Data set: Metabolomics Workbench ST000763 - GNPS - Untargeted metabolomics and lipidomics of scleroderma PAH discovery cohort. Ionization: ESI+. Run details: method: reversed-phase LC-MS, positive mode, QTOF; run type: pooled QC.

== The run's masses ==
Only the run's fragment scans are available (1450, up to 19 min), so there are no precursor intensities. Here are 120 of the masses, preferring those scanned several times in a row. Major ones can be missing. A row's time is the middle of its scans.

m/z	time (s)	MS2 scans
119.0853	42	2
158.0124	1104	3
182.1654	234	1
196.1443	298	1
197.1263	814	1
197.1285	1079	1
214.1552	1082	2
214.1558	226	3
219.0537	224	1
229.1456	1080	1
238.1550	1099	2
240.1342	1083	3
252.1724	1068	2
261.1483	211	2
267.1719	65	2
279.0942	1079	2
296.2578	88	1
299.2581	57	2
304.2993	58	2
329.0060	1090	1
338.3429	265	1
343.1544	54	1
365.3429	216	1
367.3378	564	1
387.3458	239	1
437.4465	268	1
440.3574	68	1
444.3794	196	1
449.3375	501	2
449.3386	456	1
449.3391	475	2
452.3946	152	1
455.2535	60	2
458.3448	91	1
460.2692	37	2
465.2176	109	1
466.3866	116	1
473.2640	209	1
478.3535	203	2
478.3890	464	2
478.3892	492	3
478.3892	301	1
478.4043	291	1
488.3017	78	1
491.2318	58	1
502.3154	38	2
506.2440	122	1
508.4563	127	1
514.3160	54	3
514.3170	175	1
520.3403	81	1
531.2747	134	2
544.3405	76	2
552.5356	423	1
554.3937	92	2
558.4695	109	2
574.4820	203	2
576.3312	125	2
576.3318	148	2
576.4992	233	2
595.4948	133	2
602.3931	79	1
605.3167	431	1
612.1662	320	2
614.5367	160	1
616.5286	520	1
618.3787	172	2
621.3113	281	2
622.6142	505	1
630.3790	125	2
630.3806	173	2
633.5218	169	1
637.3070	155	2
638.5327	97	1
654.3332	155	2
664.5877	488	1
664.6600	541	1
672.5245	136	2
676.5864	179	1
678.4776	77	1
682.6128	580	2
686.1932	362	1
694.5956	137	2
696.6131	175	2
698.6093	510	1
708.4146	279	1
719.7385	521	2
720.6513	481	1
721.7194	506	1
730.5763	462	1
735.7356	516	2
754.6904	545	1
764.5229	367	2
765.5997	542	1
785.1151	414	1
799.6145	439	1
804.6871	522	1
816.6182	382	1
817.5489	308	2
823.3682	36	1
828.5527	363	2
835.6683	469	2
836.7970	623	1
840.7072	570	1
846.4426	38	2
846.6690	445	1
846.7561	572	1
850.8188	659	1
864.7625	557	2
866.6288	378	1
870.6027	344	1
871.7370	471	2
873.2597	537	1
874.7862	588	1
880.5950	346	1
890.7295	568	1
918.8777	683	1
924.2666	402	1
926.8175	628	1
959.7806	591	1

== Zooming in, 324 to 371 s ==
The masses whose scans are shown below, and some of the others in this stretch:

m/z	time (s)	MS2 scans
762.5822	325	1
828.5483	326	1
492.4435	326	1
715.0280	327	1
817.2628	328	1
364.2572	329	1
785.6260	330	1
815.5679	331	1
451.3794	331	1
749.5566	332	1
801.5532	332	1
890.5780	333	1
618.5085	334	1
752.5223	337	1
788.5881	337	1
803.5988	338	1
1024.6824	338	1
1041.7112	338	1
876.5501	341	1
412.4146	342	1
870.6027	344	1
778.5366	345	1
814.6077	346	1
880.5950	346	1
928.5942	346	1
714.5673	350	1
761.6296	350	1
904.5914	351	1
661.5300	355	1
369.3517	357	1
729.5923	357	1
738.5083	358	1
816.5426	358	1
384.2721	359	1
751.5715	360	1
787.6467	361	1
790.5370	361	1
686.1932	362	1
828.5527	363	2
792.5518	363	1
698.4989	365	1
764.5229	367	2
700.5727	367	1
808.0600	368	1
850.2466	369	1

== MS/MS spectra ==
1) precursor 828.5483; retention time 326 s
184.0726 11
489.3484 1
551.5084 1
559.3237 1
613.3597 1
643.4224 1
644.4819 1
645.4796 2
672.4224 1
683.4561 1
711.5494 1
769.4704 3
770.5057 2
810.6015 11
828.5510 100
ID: Tentative composition C48H79NO8P+.

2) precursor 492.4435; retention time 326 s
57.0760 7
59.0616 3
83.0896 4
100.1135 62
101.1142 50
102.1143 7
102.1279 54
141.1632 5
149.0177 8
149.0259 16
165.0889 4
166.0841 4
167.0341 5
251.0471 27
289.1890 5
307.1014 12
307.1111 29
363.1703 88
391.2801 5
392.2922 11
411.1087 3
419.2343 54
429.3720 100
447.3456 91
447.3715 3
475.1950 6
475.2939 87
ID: Tentative composition C31H58NO3+. A better scan would help confirm this.

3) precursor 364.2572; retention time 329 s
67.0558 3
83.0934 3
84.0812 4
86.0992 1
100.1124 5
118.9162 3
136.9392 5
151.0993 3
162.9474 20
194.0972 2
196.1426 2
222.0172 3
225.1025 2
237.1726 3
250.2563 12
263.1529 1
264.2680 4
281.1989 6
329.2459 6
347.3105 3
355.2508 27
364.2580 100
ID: Small ions: 100.1124 C6H14N+, 84.0812 C5H10N+.

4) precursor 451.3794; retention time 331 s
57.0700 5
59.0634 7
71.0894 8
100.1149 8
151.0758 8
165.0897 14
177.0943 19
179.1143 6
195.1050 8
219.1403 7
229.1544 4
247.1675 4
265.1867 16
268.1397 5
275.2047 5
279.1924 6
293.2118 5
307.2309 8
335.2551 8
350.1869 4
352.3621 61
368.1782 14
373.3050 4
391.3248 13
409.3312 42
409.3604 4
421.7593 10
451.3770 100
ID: Neutral losses: C3H6 to 409.3312. Small ions: 57.0700 C4H9+.

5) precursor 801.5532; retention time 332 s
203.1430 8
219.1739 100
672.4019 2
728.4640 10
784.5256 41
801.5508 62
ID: Tentatively Irganox 3114, CC(C)(C)c1cc(Cn2c(=O)n(Cc3cc(C(C)(C)C)c(O)c(C(C)(C)C)c3)c(=O)n(Cc3cc(C(C)(C)C)c(O)c(C(C)(C)C)c3)c2=O)cc(C(C)(C)C)c1O (C48H69N3O6, [M+NH4]+). Likely class: Benzene and substituted derivatives.
Peak formulas, by exact mass: 801.5508 = C48H73N4O6+ (precursor); 784.5256 = C48H70N3O6+; 728.4640 = C44H62N3O6+; 219.1739 = C15H23O+; 203.1430 = C14H19O+
Possible structures for C48H69N3O6 [M+NH4]+ (probability): Irganox 3114, CC(C)(C)c1cc(Cn2c(=O)n(Cc3cc(C(C)(C)C)c(O)c(C(C)(C)C)c3)c(=O)n(Cc3cc(C(C)(C)C)c(O)c(C(C)(C)C)c3)c2=O)cc(C(C)(C)C)c1O, p=0.66; something else, p=0.34

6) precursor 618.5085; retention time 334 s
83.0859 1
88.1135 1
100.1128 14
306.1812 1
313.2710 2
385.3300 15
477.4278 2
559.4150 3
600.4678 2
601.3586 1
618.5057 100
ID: Small ions: 100.1128 C6H14N+, 83.0859 C6H11+.

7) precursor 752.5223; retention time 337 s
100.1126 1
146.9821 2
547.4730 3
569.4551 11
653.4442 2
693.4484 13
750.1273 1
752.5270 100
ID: Neutral losses: C3H9N to 693.4484. Small ions: 100.1126 C6H14N+.

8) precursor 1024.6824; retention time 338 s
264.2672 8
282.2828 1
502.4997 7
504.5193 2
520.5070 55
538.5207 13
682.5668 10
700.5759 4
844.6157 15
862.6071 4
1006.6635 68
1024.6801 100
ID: C52H98NO18+; most likely C52H97NO18 as [M+H]+. No structure assigned. Likely class: Sphingolipids.
Peak formulas, by exact mass: 1024.6801 = C52H98NO18+ (precursor); 1006.6635 = C52H96NO17+; 844.6157 = C46H86NO12+; 700.5759 = C40H78NO8+; 502.4997 = C34H64NO+
Possible structures for C52H97NO18 [M+H]+ (probability): CCCCCCCCCCCCCC=CC(O)C(COC1OC(CO)C(OC2OC(CO)C(OC3OC(CO)C(O)C(O)C3O)C(O)C2O)C(O)C1O)NC(=O)CCCCCCCCCCCCCCC, p=0.27; iGb3Cer d18:1/16:0, CCCCCCCCCCCCCC=CC(O)C(COC1OC(CO)C(OC2OC(CO)C(O)C(OC3OC(CO)C(O)C(O)C3O)C2O)C(O)C1O)NC(=O)CCCCCCCCCCCCCCC, p=0.07; CCCCCCCCCCCCCC=CC(O)C(COC1OC(COC2OC(COC3OC(CO)C(O)C(O)C3O)C(O)C(O)C2O)C(O)C(O)C1O)NC(=O)CCCCCCCCCCCCCCC, p=0.04; something else, p=0.62

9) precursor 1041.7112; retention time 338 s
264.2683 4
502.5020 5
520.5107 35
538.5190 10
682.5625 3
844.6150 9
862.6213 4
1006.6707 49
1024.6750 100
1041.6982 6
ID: Elutes with scan 8, and the two masses fit one molecule, C52H97NO18, as [M+H]+ there and [M+NH4]+ here. That would make the ion C52H101N2O18+.
Peak formulas, by exact mass: 1041.6982 = C52H101N2O18+ (precursor); 1024.6750 = C52H98NO18+; 1006.6707 = C52H96NO17+; 844.6150 = C46H86NO12+

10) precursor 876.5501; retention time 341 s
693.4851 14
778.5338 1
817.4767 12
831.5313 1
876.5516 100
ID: C50H80NNaO8P+; most likely C50H80NO8P as [M+Na]+. No structure assigned. A better scan would help confirm this.
Peak formulas, by exact mass: 876.5516 = C50H80NNaO8P+ (precursor); 831.5313 = C49H77NaO7P+; 817.4767 = C47H71NaO8P+

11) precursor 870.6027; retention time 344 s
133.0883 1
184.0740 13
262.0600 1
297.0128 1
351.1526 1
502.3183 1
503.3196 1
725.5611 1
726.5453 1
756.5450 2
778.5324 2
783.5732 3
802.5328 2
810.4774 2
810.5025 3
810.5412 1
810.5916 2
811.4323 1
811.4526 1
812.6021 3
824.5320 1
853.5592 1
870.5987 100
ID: Tentative composition C51H85NO8P+. A better scan would help confirm this.
Peak formulas, by exact mass: 870.5987 = C51H85NO8P+ (precursor); 810.5412 = C48H77NO7P+; 802.5328 = C50H75O6P+•; 778.5324 = C48H75O6P+•; 725.5611 = C46H78O4P+; 184.0740 = C5H15NO4P+

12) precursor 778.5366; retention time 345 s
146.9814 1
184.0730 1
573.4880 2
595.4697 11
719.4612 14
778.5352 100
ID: Tentative composition C42H78NNaO8P+. Likely class: Glycerophospholipids.
Peak formulas, by exact mass: 778.5352 = C42H78NNaO8P+ (precursor); 719.4612 = C39H69NaO8P+; 146.9814 = C2H5NaO4P+

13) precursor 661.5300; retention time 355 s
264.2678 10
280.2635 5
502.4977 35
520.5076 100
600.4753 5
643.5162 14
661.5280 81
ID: Likely the lipid PE-Cer 34:1;O2 (C36H73N2O6P, [M+H]+).
Peak formulas, by exact mass: 661.5280 = C36H74N2O6P+ (precursor); 643.5162 = C36H72N2O5P+; 600.4753 = C34H67NO5P+; 520.5076 = C34H66NO2+; 502.4977 = C34H64NO+; 280.2635 = C18H34NO+; 264.2678 = C18H34N+

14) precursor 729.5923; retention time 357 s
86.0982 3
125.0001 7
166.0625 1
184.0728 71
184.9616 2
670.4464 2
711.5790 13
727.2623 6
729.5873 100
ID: Fragments are those of a sphingomyelin. Mass fits SM 36:2;O2, C41H81N2O6P, as [M+H]+.
Peak formulas, by exact mass: 729.5873 = C41H82N2O6P+ (precursor); 711.5790 = C41H80N2O5P+; 184.0728 = C5H15NO4P+; 125.0001 = C2H6O4P+

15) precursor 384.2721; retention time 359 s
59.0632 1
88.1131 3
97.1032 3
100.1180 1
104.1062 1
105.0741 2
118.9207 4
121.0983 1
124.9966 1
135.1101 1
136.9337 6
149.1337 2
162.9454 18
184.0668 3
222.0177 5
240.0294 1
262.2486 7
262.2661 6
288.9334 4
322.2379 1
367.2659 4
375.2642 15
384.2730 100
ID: Small ions: 104.1062 C5H14NO+, 88.1131 C5H14N+.

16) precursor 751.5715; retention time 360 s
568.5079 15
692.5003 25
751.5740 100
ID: Comes out with scan 14, and the two masses fit one molecule, C41H81N2O6P, as [M+H]+ there and [M+Na]+ here. [M+Na]+ of SM 36:2;O2, C41H81N2O6P.
Peak formulas, by exact mass: 751.5740 = C41H81N2NaO6P+ (precursor); 692.5003 = C38H72NNaO6P+

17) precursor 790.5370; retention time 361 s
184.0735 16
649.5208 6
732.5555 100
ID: Tentative composition C43H78NNaO8P+. A better scan would help confirm this.

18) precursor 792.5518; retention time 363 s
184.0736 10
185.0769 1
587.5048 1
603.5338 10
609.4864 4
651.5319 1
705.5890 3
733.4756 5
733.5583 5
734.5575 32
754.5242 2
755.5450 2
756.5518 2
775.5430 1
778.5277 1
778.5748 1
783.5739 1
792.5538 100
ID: Tentative composition C45H79NO8P+.

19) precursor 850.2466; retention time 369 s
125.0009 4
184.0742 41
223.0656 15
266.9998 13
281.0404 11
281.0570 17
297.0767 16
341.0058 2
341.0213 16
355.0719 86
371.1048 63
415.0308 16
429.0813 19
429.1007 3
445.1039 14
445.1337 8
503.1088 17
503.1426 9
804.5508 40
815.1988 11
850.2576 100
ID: Reads as siloxane background ion. A better scan would help confirm this.

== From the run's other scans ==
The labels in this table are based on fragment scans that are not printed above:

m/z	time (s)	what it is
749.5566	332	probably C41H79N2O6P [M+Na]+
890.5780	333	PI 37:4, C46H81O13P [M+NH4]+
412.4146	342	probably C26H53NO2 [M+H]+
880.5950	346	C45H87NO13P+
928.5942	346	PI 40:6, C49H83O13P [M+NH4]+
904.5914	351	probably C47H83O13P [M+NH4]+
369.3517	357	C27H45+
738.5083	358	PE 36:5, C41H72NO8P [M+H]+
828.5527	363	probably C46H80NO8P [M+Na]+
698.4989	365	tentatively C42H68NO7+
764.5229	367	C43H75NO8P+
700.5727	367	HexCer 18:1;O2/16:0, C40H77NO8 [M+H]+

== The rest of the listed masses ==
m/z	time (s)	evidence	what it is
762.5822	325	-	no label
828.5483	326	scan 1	tentatively C48H79NO8P+
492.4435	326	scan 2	tentatively C31H58NO3+
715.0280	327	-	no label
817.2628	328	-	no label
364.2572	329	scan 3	no label
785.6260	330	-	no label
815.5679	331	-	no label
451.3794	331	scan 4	no label
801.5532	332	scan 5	tentatively Irganox 3114, C48H69N3O6 [M+NH4]+, usually a lab contaminant
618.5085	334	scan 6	no label
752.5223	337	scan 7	no label
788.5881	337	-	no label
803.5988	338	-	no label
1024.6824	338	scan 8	probably C52H97NO18 [M+H]+
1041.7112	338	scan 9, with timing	probably [M+NH4]+ of the molecule that gives 1024.6824 (C52H97NO18)
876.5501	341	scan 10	probably C50H80NO8P [M+Na]+
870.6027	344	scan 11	tentatively C51H85NO8P+
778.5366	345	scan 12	tentatively C42H78NNaO8P+
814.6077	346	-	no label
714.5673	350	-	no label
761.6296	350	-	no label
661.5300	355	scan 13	likely PE-Cer 34:1;O2, C36H73N2O6P [M+H]+
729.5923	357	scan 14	SM 36:2;O2, C41H81N2O6P [M+H]+
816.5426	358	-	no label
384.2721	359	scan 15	no label
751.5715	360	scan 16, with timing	probably [M+Na]+ of the molecule that gives 729.5923 (SM 36:2;O2)
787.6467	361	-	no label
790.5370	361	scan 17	tentatively C43H78NNaO8P+
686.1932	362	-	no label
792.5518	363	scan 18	tentatively C45H79NO8P+
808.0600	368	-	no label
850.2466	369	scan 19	probably a siloxane background ion

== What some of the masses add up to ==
- At 338 s, 2 masses probably come from one molecule, C52H97NO18: 1024.6824 [M+H]+ and 1041.7112 [M+NH4]+.
- At 357 s, 2 masses probably come from one molecule, SM 36:2;O2 (C41H81N2O6P): 729.5923 [M+H]+ and 751.5715 [M+Na]+.